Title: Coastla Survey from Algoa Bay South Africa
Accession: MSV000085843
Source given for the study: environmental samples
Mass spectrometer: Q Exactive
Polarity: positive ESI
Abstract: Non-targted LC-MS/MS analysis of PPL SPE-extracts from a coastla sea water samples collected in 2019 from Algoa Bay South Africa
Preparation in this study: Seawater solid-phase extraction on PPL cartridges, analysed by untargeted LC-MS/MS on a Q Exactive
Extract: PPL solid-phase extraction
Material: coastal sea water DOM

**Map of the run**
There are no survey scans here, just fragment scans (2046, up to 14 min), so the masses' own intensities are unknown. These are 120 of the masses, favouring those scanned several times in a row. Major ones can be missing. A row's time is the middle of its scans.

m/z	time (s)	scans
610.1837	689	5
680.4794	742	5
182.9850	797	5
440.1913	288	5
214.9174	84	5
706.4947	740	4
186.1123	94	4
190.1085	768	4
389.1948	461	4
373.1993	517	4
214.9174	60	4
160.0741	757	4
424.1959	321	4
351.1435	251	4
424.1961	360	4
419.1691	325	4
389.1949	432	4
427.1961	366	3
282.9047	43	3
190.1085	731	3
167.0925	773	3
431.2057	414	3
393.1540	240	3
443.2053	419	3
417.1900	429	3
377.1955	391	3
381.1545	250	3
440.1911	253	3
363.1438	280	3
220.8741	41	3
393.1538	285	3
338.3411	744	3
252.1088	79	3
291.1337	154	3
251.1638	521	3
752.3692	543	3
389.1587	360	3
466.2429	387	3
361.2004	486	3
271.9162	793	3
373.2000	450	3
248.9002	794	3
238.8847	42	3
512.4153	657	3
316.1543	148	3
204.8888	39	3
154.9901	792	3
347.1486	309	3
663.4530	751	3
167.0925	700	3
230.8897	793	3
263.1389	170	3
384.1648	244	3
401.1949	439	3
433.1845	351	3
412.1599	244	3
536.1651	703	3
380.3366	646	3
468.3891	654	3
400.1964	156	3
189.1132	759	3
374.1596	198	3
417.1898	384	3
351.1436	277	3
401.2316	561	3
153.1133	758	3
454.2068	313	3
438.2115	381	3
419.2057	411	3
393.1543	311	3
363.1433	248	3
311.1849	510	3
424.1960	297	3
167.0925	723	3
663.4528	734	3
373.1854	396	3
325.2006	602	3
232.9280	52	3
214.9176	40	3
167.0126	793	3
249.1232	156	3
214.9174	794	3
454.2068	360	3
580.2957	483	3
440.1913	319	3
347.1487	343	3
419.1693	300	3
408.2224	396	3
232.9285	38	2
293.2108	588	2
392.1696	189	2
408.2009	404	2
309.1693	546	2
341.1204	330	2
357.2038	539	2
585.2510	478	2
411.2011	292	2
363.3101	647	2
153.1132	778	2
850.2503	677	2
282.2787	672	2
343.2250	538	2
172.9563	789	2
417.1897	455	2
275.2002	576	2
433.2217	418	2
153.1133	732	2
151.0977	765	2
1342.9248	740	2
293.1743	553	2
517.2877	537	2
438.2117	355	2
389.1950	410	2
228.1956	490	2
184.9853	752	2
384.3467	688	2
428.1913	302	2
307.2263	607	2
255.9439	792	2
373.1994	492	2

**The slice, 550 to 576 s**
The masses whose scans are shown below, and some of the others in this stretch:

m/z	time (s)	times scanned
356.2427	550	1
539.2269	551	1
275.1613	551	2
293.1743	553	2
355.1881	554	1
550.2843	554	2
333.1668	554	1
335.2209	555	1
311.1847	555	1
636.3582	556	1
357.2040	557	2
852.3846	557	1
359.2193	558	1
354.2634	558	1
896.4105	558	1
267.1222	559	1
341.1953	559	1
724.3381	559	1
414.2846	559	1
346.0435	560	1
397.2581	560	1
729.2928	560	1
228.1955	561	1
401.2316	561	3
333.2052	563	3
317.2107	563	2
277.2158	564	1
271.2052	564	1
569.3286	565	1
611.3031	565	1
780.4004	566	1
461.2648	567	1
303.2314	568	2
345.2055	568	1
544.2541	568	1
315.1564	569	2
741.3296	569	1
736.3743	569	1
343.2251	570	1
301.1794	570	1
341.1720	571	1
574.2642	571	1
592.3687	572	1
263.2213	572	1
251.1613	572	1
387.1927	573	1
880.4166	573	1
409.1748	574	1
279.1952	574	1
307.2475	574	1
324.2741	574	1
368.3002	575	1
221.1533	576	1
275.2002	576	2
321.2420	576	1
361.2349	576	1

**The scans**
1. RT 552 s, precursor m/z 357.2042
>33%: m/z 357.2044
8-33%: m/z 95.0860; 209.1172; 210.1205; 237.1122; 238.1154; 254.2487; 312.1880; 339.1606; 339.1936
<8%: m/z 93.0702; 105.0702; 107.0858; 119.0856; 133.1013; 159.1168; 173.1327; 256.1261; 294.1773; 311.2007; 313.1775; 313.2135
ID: Ion formula probably C20H30NaO4+. This ion alone may not settle the call. Estimated probability 0.59.
Peak assignments:
- m/z 357.2044 C20H30NaO4+ precursor
- m/z 339.1936 C20H28NaO3+
- m/z 313.2135 C19H30NaO2+
- m/z 313.1775 C18H26NaO3+
- m/z 237.1122 C13H17O4+
- m/z 209.1172 C12H17O3+
- m/z 173.1327 C13H17+
- m/z 159.1168 C12H15+
- m/z 133.1013 C10H13+
- m/z 119.0856 C9H11+
- m/z 107.0858 C8H11+
- m/z 105.0702 C8H9+
- m/z 95.0860 C7H11+
- m/z 93.0702 C7H9+

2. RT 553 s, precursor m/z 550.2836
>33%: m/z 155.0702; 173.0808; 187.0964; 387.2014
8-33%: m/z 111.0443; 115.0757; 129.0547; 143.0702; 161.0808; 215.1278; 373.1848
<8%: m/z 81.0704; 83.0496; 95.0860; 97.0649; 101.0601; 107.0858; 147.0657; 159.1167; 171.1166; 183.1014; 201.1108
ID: C25H44NO12+; most likely C25H40O12 as [M+NH4]+. No structure assigned. Estimated probability 0.95. Class: Carboxylic acids and derivatives.
Peak assignments:
- m/z 387.2014 C19H31O8+
- m/z 215.1278 C11H19O4+
- m/z 187.0964 C9H15O4+
- m/z 183.1014 C10H15O3+
- m/z 173.0808 C8H13O4+
- m/z 161.0808 C7H13O4+
- m/z 155.0702 C8H11O3+
- m/z 147.0657 C6H11O4+
- m/z 143.0702 C7H11O3+
- m/z 129.0547 C6H9O3+
- m/z 115.0757 C6H11O2+
- m/z 111.0443 C6H7O2+
- m/z 101.0601 C5H9O2+
- m/z 83.0496 C5H7O+

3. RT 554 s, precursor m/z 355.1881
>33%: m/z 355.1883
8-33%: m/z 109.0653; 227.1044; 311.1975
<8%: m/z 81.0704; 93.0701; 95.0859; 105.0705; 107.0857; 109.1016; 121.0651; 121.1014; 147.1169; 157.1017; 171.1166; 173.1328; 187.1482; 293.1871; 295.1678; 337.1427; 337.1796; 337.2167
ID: Ion formula probably C20H28NaO4+. Estimated probability 0.78.
Peak assignments:
- m/z 355.1883 C20H28NaO4+ precursor
- m/z 295.1678 C18H24NaO2+
- m/z 227.1044 C13H16NaO2+
- m/z 187.1482 C14H19+
- m/z 173.1328 C13H17+
- m/z 171.1166 C13H15+
- m/z 157.1017 C12H13+
- m/z 147.1169 C11H15+
- m/z 121.1014 C9H13+
- m/z 121.0651 C8H9O+
- m/z 109.1016 C8H13+
- m/z 109.0653 C7H9O+
- m/z 107.0857 C8H11+
- m/z 105.0705 C8H9+
- m/z 95.0859 C7H11+
- m/z 93.0701 C7H9+
- m/z 81.0704 C6H9+

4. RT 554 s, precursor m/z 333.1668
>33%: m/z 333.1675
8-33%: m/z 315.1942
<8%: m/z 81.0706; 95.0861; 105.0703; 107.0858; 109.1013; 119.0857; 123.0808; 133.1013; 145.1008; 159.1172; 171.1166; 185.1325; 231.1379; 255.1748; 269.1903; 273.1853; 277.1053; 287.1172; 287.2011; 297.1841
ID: Ion formula probably C17H26NaO5+. A better scan would help confirm this. Estimated probability 0.71.
Peak assignments:
- m/z 333.1675 C17H26NaO5+ precursor
- m/z 277.1053 C13H18NaO5+
- m/z 231.1379 C15H19O2+
- m/z 185.1325 C14H17+
- m/z 171.1166 C13H15+
- m/z 159.1172 C12H15+
- m/z 145.1008 C11H13+
- m/z 133.1013 C10H13+
- m/z 123.0808 C8H11O+
- m/z 119.0857 C9H11+
- m/z 109.1013 C8H13+
- m/z 107.0858 C8H11+
- m/z 105.0703 C8H9+
- m/z 95.0861 C7H11+
- m/z 81.0706 C6H9+

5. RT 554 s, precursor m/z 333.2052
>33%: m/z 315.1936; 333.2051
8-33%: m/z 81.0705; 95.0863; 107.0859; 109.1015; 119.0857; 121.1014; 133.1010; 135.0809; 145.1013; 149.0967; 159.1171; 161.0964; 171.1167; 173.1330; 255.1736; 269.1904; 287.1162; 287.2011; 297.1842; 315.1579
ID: Ion formula C20H29O4+; adduct and structure open. Estimated probability 0.99.
Peak assignments:
- m/z 333.2051 C20H29O4+ precursor
- m/z 287.2011 C19H27O2+
- m/z 269.1904 C19H25O+
- m/z 173.1330 C13H17+
- m/z 171.1167 C13H15+
- m/z 161.0964 C11H13O+
- m/z 159.1171 C12H15+
- m/z 149.0967 C10H13O+
- m/z 145.1013 C11H13+
- m/z 133.1010 C10H13+
- m/z 121.1014 C9H13+
- m/z 119.0857 C9H11+
- m/z 109.1015 C8H13+
- m/z 107.0859 C8H11+
- m/z 95.0863 C7H11+
- m/z 81.0705 C6H9+

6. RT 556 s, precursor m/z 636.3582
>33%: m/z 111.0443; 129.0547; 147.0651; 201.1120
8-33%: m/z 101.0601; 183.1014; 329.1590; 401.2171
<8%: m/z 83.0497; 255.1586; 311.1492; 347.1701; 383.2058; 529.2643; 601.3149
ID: C30H54NO13+; most likely C30H50O13 as [M+NH4]+. No structure assigned. Estimated probability 0.95.
Peak assignments:
- m/z 401.2171 C20H33O8+
- m/z 255.1586 C14H23O4+
- m/z 201.1120 C10H17O4+
- m/z 183.1014 C10H15O3+
- m/z 147.0651 C6H11O4+
- m/z 129.0547 C6H9O3+
- m/z 111.0443 C6H7O2+
- m/z 101.0601 C5H9O2+
- m/z 83.0497 C5H7O+
Chance of each structure for C30H50O13 [M+NH4]+:
- 19% O=C(O)CCCCC(=O)OCCCCOC(=O)CCCCC(=O)OCCCCOC(=O)CCCCC(=O)OCCCCO (in silico)
- 81% not listed

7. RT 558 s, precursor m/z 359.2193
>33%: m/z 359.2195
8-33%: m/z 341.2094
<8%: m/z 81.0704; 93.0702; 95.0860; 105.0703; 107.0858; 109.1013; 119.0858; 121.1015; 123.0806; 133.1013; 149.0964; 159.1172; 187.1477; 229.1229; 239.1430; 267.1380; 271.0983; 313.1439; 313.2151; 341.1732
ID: Ion formula probably C20H32NaO4+. Estimated probability 0.73.
Peak assignments:
- m/z 359.2195 C20H32NaO4+ precursor
- m/z 341.2094 C20H30NaO3+
- m/z 313.2151 C19H30NaO2+
- m/z 239.1430 C17H19O+
- m/z 187.1477 C14H19+
- m/z 159.1172 C12H15+
- m/z 149.0964 C10H13O+
- m/z 133.1013 C10H13+
- m/z 123.0806 C8H11O+
- m/z 121.1015 C9H13+
- m/z 119.0858 C9H11+
- m/z 109.1013 C8H13+
- m/z 107.0858 C8H11+
- m/z 105.0703 C8H9+
- m/z 95.0860 C7H11+
- m/z 93.0702 C7H9+
- m/z 81.0704 C6H9+
Chance of each structure for C20H32O4 [M+Na]+:
- 10% Prostaglandin A1, CCCCCC(O)C=CC1C=CC(=O)C1CCCCCCC(=O)O
- 4% PGB1, CCCCCC(O)C=CC1=C(CCCCCCC(=O)O)C(=O)CC1
- 86% not listed

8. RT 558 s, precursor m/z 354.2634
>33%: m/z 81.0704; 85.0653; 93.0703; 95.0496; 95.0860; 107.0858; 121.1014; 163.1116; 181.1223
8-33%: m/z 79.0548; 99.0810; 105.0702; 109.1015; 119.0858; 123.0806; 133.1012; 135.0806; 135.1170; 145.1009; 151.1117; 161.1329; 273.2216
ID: Ion formula C20H36NO4+; adduct and structure open. Estimated probability 1.00.
Peak assignments:
- m/z 273.2216 C19H29O+
- m/z 181.1223 C11H17O2+
- m/z 163.1116 C11H15O+
- m/z 161.1329 C12H17+
- m/z 151.1117 C10H15O+
- m/z 145.1009 C11H13+
- m/z 135.1170 C10H15+
- m/z 133.1012 C10H13+
- m/z 123.0806 C8H11O+
- m/z 121.1014 C9H13+
- m/z 119.0858 C9H11+
- m/z 109.1015 C8H13+
- m/z 107.0858 C8H11+
- m/z 105.0702 C8H9+
- m/z 99.0810 C6H11O+
- m/z 95.0860 C7H11+
- m/z 95.0496 C6H7O+
- m/z 93.0703 C7H9+
- m/z 85.0653 C5H9O+
- m/z 81.0704 C6H9+
- m/z 79.0548 C6H7+

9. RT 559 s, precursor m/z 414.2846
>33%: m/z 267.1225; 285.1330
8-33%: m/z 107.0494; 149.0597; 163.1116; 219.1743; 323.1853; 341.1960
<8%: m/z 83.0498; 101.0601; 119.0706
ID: Ion formula C22H40NO6+; adduct and structure open. Some main peaks are unassigned, so the spectrum may be mixed.

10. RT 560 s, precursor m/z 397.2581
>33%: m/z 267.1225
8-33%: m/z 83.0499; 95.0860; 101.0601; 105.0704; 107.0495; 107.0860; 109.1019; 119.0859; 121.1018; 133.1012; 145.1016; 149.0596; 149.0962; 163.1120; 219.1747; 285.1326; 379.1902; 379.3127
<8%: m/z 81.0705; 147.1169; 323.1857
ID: C22H37O6+; most likely C22H36O6 as [M+H]+. No structure assigned. Estimated probability 0.88.
Peak assignments:
- m/z 323.1857 C18H27O5+
- m/z 267.1225 C14H19O5+
- m/z 219.1747 C15H23O+
- m/z 163.1120 C11H15O+
- m/z 149.0962 C10H13O+
- m/z 149.0596 C9H9O2+
- m/z 147.1169 C11H15+
- m/z 145.1016 C11H13+
- m/z 133.1012 C10H13+
- m/z 121.1018 C9H13+
- m/z 119.0859 C9H11+
- m/z 109.1019 C8H13+
- m/z 107.0860 C8H11+
- m/z 107.0495 C7H7O+
- m/z 105.0704 C8H9+
- m/z 101.0601 C5H9O2+
- m/z 95.0860 C7H11+
- m/z 83.0499 C5H7O+
- m/z 81.0705 C6H9+
Chance of each structure for C22H36O6 [M+H]+:
- 44% CC(C)(C)c1cc(CCC(=O)OCC(CO)(CO)CO)cc(C(C)(C)C)c1O
- 56% not listed

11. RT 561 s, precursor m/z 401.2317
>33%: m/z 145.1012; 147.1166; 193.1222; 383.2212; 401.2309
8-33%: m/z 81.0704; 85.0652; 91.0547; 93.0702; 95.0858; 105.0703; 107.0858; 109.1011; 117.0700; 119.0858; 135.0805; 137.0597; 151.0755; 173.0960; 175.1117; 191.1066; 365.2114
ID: C24H33O5+; most likely C24H32O5 as [M+H]+. No structure assigned. Estimated probability 0.81.
Peak assignments:
- m/z 401.2309 C24H33O5+ precursor
- m/z 365.2114 C24H29O3+
- m/z 193.1222 C12H17O2+
- m/z 191.1066 C12H15O2+
- m/z 175.1117 C12H15O+
- m/z 173.0960 C12H13O+
- m/z 151.0755 C9H11O2+
- m/z 147.1166 C11H15+
- m/z 145.1012 C11H13+
- m/z 137.0597 C8H9O2+
- m/z 119.0858 C9H11+
- m/z 117.0700 C9H9+
- m/z 109.1011 C8H13+
- m/z 107.0858 C8H11+
- m/z 105.0703 C8H9+
- m/z 95.0858 C7H11+
- m/z 93.0702 C7H9+
- m/z 91.0547 C7H7+
- m/z 85.0652 C5H9O+
- m/z 81.0704 C6H9+

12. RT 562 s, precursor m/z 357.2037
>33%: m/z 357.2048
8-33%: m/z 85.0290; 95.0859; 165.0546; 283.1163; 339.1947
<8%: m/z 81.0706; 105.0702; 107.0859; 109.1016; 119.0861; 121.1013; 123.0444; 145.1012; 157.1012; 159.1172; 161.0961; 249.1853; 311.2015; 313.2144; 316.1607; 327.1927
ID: Ion formula probably C20H30NaO4+. Estimated probability 0.69.
Peak assignments:
- m/z 357.2048 C20H30NaO4+ precursor
- m/z 339.1947 C20H28NaO3+
- m/z 313.2144 C19H30NaO2+
- m/z 249.1853 C16H25O2+
- m/z 165.0546 C9H9O3+
- m/z 161.0961 C11H13O+
- m/z 159.1172 C12H15+
- m/z 157.1012 C12H13+
- m/z 145.1012 C11H13+
- m/z 123.0444 C7H7O2+
- m/z 121.1013 C9H13+
- m/z 119.0861 C9H11+
- m/z 109.1016 C8H13+
- m/z 107.0859 C8H11+
- m/z 105.0702 C8H9+
- m/z 95.0859 C7H11+
- m/z 85.0290 C4H5O2+
- m/z 81.0706 C6H9+

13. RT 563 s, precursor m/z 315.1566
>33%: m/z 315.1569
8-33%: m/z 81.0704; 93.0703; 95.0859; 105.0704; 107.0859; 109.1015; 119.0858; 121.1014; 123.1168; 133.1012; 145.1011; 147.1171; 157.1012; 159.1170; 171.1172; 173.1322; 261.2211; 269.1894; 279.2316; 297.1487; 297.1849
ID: Ion formula probably C17H24NaO4+. Estimated probability 0.63.
Peak assignments:
- m/z 315.1569 C17H24NaO4+ precursor
- m/z 173.1322 C13H17+
- m/z 171.1172 C13H15+
- m/z 159.1170 C12H15+
- m/z 157.1012 C12H13+
- m/z 147.1171 C11H15+
- m/z 145.1011 C11H13+
- m/z 133.1012 C10H13+
- m/z 123.1168 C9H15+
- m/z 121.1014 C9H13+
- m/z 119.0858 C9H11+
- m/z 109.1015 C8H13+
- m/z 107.0859 C8H11+
- m/z 105.0704 C8H9+
- m/z 95.0859 C7H11+
- m/z 93.0703 C7H9+
- m/z 81.0704 C6H9+

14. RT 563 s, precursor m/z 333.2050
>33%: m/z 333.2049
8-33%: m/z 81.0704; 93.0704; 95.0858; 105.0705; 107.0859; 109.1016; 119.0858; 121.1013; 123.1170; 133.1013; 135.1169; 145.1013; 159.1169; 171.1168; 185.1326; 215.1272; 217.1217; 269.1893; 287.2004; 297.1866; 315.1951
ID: C20H29O4+; most likely C20H28O4 as [M+H]+. No structure assigned. Estimated probability 0.72.
Peak assignments:
- m/z 333.2049 C20H29O4+ precursor
- m/z 315.1951 C20H27O3+
- m/z 287.2004 C19H27O2+
- m/z 185.1326 C14H17+
- m/z 171.1168 C13H15+
- m/z 159.1169 C12H15+
- m/z 145.1013 C11H13+
- m/z 135.1169 C10H15+
- m/z 133.1013 C10H13+
- m/z 123.1170 C9H15+
- m/z 121.1013 C9H13+
- m/z 119.0858 C9H11+
- m/z 109.1016 C8H13+
- m/z 107.0859 C8H11+
- m/z 105.0705 C8H9+
- m/z 95.0858 C7H11+
- m/z 93.0704 C7H9+
- m/z 81.0704 C6H9+

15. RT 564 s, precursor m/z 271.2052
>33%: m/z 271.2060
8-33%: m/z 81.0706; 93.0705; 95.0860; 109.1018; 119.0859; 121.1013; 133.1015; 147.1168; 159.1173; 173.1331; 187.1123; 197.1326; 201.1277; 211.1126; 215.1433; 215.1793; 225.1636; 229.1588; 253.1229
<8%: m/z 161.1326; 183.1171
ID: Ion formula C19H27O+; adduct and structure open. Estimated probability 1.00.
Peak assignments:
- m/z 271.2060 C19H27O+ precursor
- m/z 229.1588 C16H21O+
- m/z 225.1636 C17H21+
- m/z 215.1793 C16H23+
- m/z 215.1433 C15H19O+
- m/z 201.1277 C14H17O+
- m/z 197.1326 C15H17+
- m/z 187.1123 C13H15O+
- m/z 183.1171 C14H15+
- m/z 173.1331 C13H17+
- m/z 161.1326 C12H17+
- m/z 159.1173 C12H15+
- m/z 147.1168 C11H15+
- m/z 133.1015 C10H13+
- m/z 121.1013 C9H13+
- m/z 119.0859 C9H11+
- m/z 109.1018 C8H13+
- m/z 95.0860 C7H11+
- m/z 93.0705 C7H9+
- m/z 81.0706 C6H9+

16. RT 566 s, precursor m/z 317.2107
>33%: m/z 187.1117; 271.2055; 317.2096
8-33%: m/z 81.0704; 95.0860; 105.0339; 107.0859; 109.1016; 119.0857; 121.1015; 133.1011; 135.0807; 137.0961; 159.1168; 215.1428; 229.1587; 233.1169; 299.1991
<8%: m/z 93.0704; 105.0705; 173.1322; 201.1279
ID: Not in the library, but it fragments like pinusolidic acid (C=C1CCC2C(C)(C(=O)O)CCCC2(C)C1CCC1=CCOC1=O) offset by -15.9949 = -O. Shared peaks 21, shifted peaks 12. So [M+H]+ of C20H28O3. Treat the relationship as a lead only.
Peak assignments:
- m/z 317.2096 C20H29O3+ precursor
- m/z 271.2055 C19H27O+
- m/z 215.1428 C15H19O+
- m/z 201.1279 C14H17O+
- m/z 187.1117 C13H15O+
- m/z 159.1168 C12H15+
- m/z 137.0961 C9H13O+
- m/z 133.1011 C10H13+
- m/z 121.1015 C9H13+
- m/z 119.0857 C9H11+
- m/z 109.1016 C8H13+
- m/z 107.0859 C8H11+
- m/z 105.0705 C8H9+
- m/z 95.0860 C7H11+
- m/z 93.0704 C7H9+
- m/z 81.0704 C6H9+

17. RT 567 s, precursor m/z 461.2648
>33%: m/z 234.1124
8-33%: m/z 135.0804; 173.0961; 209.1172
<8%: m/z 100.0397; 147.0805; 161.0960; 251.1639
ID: C25H37N2O6+; most likely C25H33NO6 as [M+NH4]+. No structure assigned. Estimated probability 0.93. Class: Benzene and substituted derivatives.
Peak assignments:
- m/z 234.1124 C13H16NO3+
- m/z 209.1172 C12H17O3+
- m/z 173.0961 C12H13O+
- m/z 161.0960 C11H13O+
Chance of each structure for C25H33NO6 [M+NH4]+:
- 20% CC(C)OCC(O)COc1ccc(C(C)(C)c2ccc(OCC3CNC(=O)O3)cc2)cc1 (in silico)
- 80% not listed

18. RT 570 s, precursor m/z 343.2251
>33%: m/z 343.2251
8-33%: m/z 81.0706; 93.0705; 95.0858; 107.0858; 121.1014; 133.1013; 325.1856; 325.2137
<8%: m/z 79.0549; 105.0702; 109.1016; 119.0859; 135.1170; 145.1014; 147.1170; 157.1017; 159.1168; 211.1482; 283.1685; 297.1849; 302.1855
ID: Ion formula probably C20H32NaO3+. This ion alone may not settle the call. Estimated probability 0.68.
Peak assignments:
- m/z 343.2251 C20H32NaO3+ precursor
- m/z 325.2137 C20H30NaO2+
- m/z 302.1855 C17H27NaO3+•
- m/z 159.1168 C12H15+
- m/z 157.1017 C12H13+
- m/z 147.1170 C11H15+
- m/z 145.1014 C11H13+
- m/z 135.1170 C10H15+
- m/z 133.1013 C10H13+
- m/z 121.1014 C9H13+
- m/z 119.0859 C9H11+
- m/z 109.1016 C8H13+
- m/z 107.0858 C8H11+
- m/z 105.0702 C8H9+
- m/z 95.0858 C7H11+
- m/z 93.0705 C7H9+
- m/z 81.0706 C6H9+
- m/z 79.0549 C6H7+

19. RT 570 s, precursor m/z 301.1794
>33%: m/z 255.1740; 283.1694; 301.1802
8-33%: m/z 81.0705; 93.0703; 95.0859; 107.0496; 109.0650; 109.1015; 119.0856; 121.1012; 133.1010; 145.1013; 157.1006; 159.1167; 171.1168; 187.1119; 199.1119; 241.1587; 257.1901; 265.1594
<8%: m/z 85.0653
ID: Ion formula C19H25O3+; adduct and structure open. Estimated probability 1.00.
Peak assignments:
- m/z 301.1802 C19H25O3+ precursor
- m/z 283.1694 C19H23O2+
- m/z 265.1594 C19H21O+
- m/z 257.1901 C18H25O+
- m/z 255.1740 C18H23O+
- m/z 241.1587 C17H21O+
- m/z 199.1119 C14H15O+
- m/z 187.1119 C13H15O+
- m/z 171.1168 C13H15+
- m/z 159.1167 C12H15+
- m/z 157.1006 C12H13+
- m/z 145.1013 C11H13+
- m/z 133.1010 C10H13+
- m/z 121.1012 C9H13+
- m/z 119.0856 C9H11+
- m/z 109.1015 C8H13+
- m/z 109.0650 C7H9O+
- m/z 107.0496 C7H7O+
- m/z 95.0859 C7H11+
- m/z 93.0703 C7H9+
- m/z 85.0653 C5H9O+
- m/z 81.0705 C6H9+

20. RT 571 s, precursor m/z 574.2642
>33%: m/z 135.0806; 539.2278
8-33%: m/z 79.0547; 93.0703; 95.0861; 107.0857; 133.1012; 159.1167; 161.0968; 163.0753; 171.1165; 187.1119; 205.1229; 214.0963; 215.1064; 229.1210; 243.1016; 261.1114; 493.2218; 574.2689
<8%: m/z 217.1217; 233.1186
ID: C30H40NO10+; most likely C30H36O10 as [M+NH4]+. No structure assigned. Estimated probability 0.74.
Peak assignments:
- m/z 574.2689 C30H40NO10+ precursor
- m/z 539.2278 C30H35O9+
- m/z 493.2218 C29H33O7+
- m/z 243.1016 C15H15O3+
- m/z 233.1186 C14H17O3+
- m/z 215.1064 C14H15O2+
- m/z 205.1229 C13H17O2+
- m/z 187.1119 C13H15O+
- m/z 171.1165 C13H15+
- m/z 163.0753 C10H11O2+
- m/z 161.0968 C11H13O+
- m/z 159.1167 C12H15+
- m/z 133.1012 C10H13+
- m/z 107.0857 C8H11+
- m/z 95.0861 C7H11+
- m/z 93.0703 C7H9+
- m/z 79.0547 C6H7+

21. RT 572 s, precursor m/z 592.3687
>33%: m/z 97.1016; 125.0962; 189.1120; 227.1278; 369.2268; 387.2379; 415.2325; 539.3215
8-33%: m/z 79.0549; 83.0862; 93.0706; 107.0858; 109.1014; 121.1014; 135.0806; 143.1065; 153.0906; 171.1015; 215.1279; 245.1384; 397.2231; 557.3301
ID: C29H54NO11+; most likely C29H50O11 as [M+NH4]+. No structure assigned. Estimated probability 0.97.
Peak assignments:
- m/z 539.3215 C29H47O9+
- m/z 415.2325 C21H35O8+
- m/z 387.2379 C20H35O7+
- m/z 369.2268 C20H33O6+
- m/z 245.1384 C12H21O5+
- m/z 227.1278 C12H19O4+
- m/z 215.1279 C11H19O4+
- m/z 189.1120 C9H17O4+
- m/z 171.1015 C9H15O3+
- m/z 153.0906 C9H13O2+
- m/z 143.1065 C8H15O2+
- m/z 125.0962 C8H13O+
- m/z 121.1014 C9H13+
- m/z 109.1014 C8H13+
- m/z 107.0858 C8H11+
- m/z 97.1016 C7H13+
- m/z 93.0706 C7H9+
- m/z 83.0862 C6H11+
- m/z 79.0549 C6H7+

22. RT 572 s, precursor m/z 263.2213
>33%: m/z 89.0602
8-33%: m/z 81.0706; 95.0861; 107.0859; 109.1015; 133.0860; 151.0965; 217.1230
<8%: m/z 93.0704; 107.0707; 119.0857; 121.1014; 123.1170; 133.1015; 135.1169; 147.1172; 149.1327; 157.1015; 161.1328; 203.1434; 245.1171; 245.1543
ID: C14H31O4+; most likely C14H30O4 as [M+H]+. No structure assigned. Estimated probability 0.95.
Peak assignments:
- m/z 161.1328 C12H17+
- m/z 151.0965 C6H15O4+
- m/z 149.1327 C11H17+
- m/z 147.1172 C11H15+
- m/z 135.1169 C10H15+
- m/z 133.1015 C10H13+
- m/z 123.1170 C9H15+
- m/z 121.1014 C9H13+
- m/z 119.0857 C9H11+
- m/z 109.1015 C8H13+
- m/z 107.0859 C8H11+
- m/z 107.0707 C4H11O3+
- m/z 95.0861 C7H11+
- m/z 93.0704 C7H9+
- m/z 81.0706 C6H9+
Chance of each structure for C14H30O4 [M+H]+:
- 20% 2-[2-(2-octoxyethoxy)ethoxy]ethanol, CCCCCCCCOCCOCCOCCO
- 80% not listed

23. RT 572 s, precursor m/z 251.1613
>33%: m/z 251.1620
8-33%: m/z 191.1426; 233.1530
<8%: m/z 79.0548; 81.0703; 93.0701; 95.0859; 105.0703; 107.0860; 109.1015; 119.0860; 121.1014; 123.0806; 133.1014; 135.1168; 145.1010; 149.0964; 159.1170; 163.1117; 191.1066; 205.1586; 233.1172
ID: Low-mass fragments fit 109.1015 C8H13+, 95.0859 C7H11+, 81.0703 C6H9+. Formula: undetermined. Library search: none.

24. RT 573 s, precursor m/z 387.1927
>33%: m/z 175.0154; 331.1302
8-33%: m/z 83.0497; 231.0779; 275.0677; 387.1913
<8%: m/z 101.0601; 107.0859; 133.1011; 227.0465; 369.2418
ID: Ion formula probably C21H27N2O5+. Estimated probability 0.75.
Peak assignments:
- m/z 387.1913 C21H27N2O5+ precursor
- m/z 331.1302 C17H19N2O5+
- m/z 275.0677 C13H11N2O5+
- m/z 227.0465 C12H7N2O3+
- m/z 101.0601 C5H9O2+
- m/z 83.0497 C5H7O+

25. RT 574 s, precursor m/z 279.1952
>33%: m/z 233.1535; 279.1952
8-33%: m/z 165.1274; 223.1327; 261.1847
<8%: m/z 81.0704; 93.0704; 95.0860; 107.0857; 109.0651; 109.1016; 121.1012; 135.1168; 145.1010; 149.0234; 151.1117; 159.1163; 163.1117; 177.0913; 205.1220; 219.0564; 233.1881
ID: Ion formula C17H27O3+; adduct and structure open. Estimated probability 0.99.
Peak assignments:
- m/z 279.1952 C17H27O3+ precursor
- m/z 261.1847 C17H25O2+
- m/z 233.1535 C15H21O2+
- m/z 223.1327 C13H19O3+
- m/z 205.1220 C13H17O2+
- m/z 177.0913 C11H13O2+
- m/z 165.1274 C11H17O+
- m/z 163.1117 C11H15O+
- m/z 159.1163 C12H15+
- m/z 151.1117 C10H15O+
- m/z 145.1010 C11H13+
- m/z 135.1168 C10H15+
- m/z 121.1012 C9H13+
- m/z 109.1016 C8H13+
- m/z 109.0651 C7H9O+
- m/z 107.0857 C8H11+
- m/z 95.0860 C7H11+
- m/z 93.0704 C7H9+
- m/z 81.0704 C6H9+

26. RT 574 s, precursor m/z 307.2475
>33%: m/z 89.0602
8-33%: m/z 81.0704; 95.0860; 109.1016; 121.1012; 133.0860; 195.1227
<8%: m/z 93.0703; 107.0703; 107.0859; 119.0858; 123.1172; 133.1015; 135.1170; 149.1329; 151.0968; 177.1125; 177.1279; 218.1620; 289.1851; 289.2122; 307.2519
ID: C16H35O5+; most likely C16H34O5 as [M+H]+. No structure assigned. Estimated probability 0.95. Class: Organooxygen compounds.
Peak assignments:
- m/z 307.2519 C16H35O5+ precursor
- m/z 195.1227 C8H19O5+
- m/z 177.1125 C8H17O4+
- m/z 151.0968 C6H15O4+
- m/z 149.1329 C11H17+
- m/z 135.1170 C10H15+
- m/z 133.1015 C10H13+
- m/z 133.0860 C6H13O3+
- m/z 123.1172 C9H15+
- m/z 121.1012 C9H13+
- m/z 119.0858 C9H11+
- m/z 109.1016 C8H13+
- m/z 107.0859 C8H11+
- m/z 107.0703 C4H11O3+
- m/z 95.0860 C7H11+
- m/z 93.0703 C7H9+
- m/z 89.0602 C4H9O2+
- m/z 81.0704 C6H9+
Chance of each structure for C16H34O5 [M+H]+:
- 28% CCCCCCCCOCCOCCOCCOCCO
- 72% not listed

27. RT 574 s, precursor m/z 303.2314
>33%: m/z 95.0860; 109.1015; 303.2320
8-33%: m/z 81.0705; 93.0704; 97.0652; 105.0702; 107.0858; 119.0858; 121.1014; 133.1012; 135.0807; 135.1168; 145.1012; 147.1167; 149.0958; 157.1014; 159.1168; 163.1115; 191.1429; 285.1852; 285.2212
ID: Ion formula C20H31O2+; adduct and structure open. Estimated probability 1.00.
Peak assignments:
- m/z 303.2320 C20H31O2+ precursor
- m/z 285.2212 C20H29O+
- m/z 191.1429 C13H19O+
- m/z 163.1115 C11H15O+
- m/z 159.1168 C12H15+
- m/z 157.1014 C12H13+
- m/z 149.0958 C10H13O+
- m/z 147.1167 C11H15+
- m/z 145.1012 C11H13+
- m/z 135.1168 C10H15+
- m/z 133.1012 C10H13+
- m/z 121.1014 C9H13+
- m/z 119.0858 C9H11+
- m/z 109.1015 C8H13+
- m/z 107.0858 C8H11+
- m/z 105.0702 C8H9+
- m/z 97.0652 C6H9O+
- m/z 95.0860 C7H11+
- m/z 93.0704 C7H9+
- m/z 81.0705 C6H9+

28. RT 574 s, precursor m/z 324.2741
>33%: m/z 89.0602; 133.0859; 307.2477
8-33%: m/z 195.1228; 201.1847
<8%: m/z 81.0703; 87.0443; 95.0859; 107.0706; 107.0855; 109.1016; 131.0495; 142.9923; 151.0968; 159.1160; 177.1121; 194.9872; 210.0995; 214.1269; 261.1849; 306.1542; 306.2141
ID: Comes out with scan 26, and together they fit one molecule, C16H34O5, as [M+H]+ there and [M+NH4]+ here. [M+NH4]+ of C16H34O5, probably CCCCCCCCOCCOCCOCCOCCO. Estimated probability 0.70. Class: Organooxygen compounds.
Peak assignments:
- m/z 307.2477 C16H35O5+
- m/z 195.1228 C8H19O5+ (*OCCOCCOCCOCCO)
- m/z 177.1121 C8H17O4+ (*CCOCCOCCOCCO)
- m/z 151.0968 C6H15O4+ (*OCCOCCOCCO)
- m/z 133.0859 C6H13O3+ (*CCOCCOCCO)
- m/z 107.0706 C4H11O3+ (*OCCOCCO)
- m/z 95.0859 C7H11+
- m/z 89.0602 C4H9O2+ (*CCOCCO)
Chance of each structure for C16H34O5 [M+NH4]+:
- 70% CCCCCCCCOCCOCCOCCOCCO
- 30% not listed

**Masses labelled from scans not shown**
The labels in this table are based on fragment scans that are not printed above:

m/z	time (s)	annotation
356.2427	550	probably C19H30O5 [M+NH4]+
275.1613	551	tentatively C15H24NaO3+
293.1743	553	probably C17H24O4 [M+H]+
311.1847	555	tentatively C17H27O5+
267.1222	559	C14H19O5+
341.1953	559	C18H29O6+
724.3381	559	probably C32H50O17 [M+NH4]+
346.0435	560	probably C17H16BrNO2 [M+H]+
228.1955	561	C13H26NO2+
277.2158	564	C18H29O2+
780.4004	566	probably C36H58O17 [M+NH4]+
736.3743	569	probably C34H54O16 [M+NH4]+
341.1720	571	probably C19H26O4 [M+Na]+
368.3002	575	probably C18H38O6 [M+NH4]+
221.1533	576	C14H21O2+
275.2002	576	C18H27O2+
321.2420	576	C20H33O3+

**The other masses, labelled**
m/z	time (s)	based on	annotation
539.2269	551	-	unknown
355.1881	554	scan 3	tentatively C20H28NaO4+
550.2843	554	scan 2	probably C25H40O12 [M+NH4]+
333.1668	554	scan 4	tentatively C17H26NaO5+
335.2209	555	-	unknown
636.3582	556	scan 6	probably C30H50O13 [M+NH4]+
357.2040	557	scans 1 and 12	tentatively C20H30NaO4+
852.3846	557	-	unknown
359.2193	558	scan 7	tentatively C20H32NaO4+
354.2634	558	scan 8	C20H36NO4+
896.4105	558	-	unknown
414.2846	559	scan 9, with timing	probably [M+NH4]+ of the molecule that gives 397.2581 (C22H36O6)
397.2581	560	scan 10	probably C22H36O6 [M+H]+
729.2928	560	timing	probably [M+Na]+ of the molecule that gives 724.3381 (C32H50O17)
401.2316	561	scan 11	probably C24H32O5 [M+H]+
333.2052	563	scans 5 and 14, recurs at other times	probably C20H28O4 [M+H]+ (perhaps background, or a peak's tail)
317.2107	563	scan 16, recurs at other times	probably C20H28O3 [M+H]+ (perhaps background, or a peak's tail)
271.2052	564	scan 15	C19H27O+
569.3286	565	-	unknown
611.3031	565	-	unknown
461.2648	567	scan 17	probably C25H33NO6 [M+NH4]+
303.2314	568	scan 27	C20H31O2+
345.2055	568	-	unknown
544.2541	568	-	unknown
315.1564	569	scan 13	tentatively C17H24NaO4+
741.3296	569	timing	probably [M+Na]+ of the molecule that gives 736.3743 (C34H54O16)
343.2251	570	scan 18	tentatively C20H32NaO3+
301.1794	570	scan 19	C19H25O3+
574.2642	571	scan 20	probably C30H36O10 [M+NH4]+
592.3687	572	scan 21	probably C29H50O11 [M+NH4]+
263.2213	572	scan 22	probably C14H30O4 [M+H]+
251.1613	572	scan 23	unknown
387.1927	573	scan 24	tentatively C21H27N2O5+
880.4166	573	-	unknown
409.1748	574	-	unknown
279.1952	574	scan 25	C17H27O3+
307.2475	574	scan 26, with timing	probably [M+H]+ of the molecule that gives 324.2741 (likely CCCCCCCCOCCOCCOCCOCCO), usually a lab contaminant
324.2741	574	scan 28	likely CCCCCCCCOCCOCCOCCOCCO, C16H34O5 [M+NH4]+, usually a lab contaminant
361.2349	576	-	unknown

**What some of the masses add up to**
- At 559 s, 2 masses probably come from one molecule, C32H50O17: 724.3381 [M+NH4]+ and 729.2928 [M+Na]+.
- At 560 s, 2 masses probably come from one molecule, C22H36O6: 397.2581 [M+H]+ and 414.2846 [M+NH4]+.
- At 569 s, 2 masses probably come from one molecule, C34H54O16: 736.3743 [M+NH4]+ and 741.3296 [M+Na]+.
- At 574 s, 2 masses probably come from one molecule, likely CCCCCCCCOCCOCCOCCOCCO (C16H34O5), usually a lab contaminant: 324.2741 [M+NH4]+ and 307.2475 [M+H]+.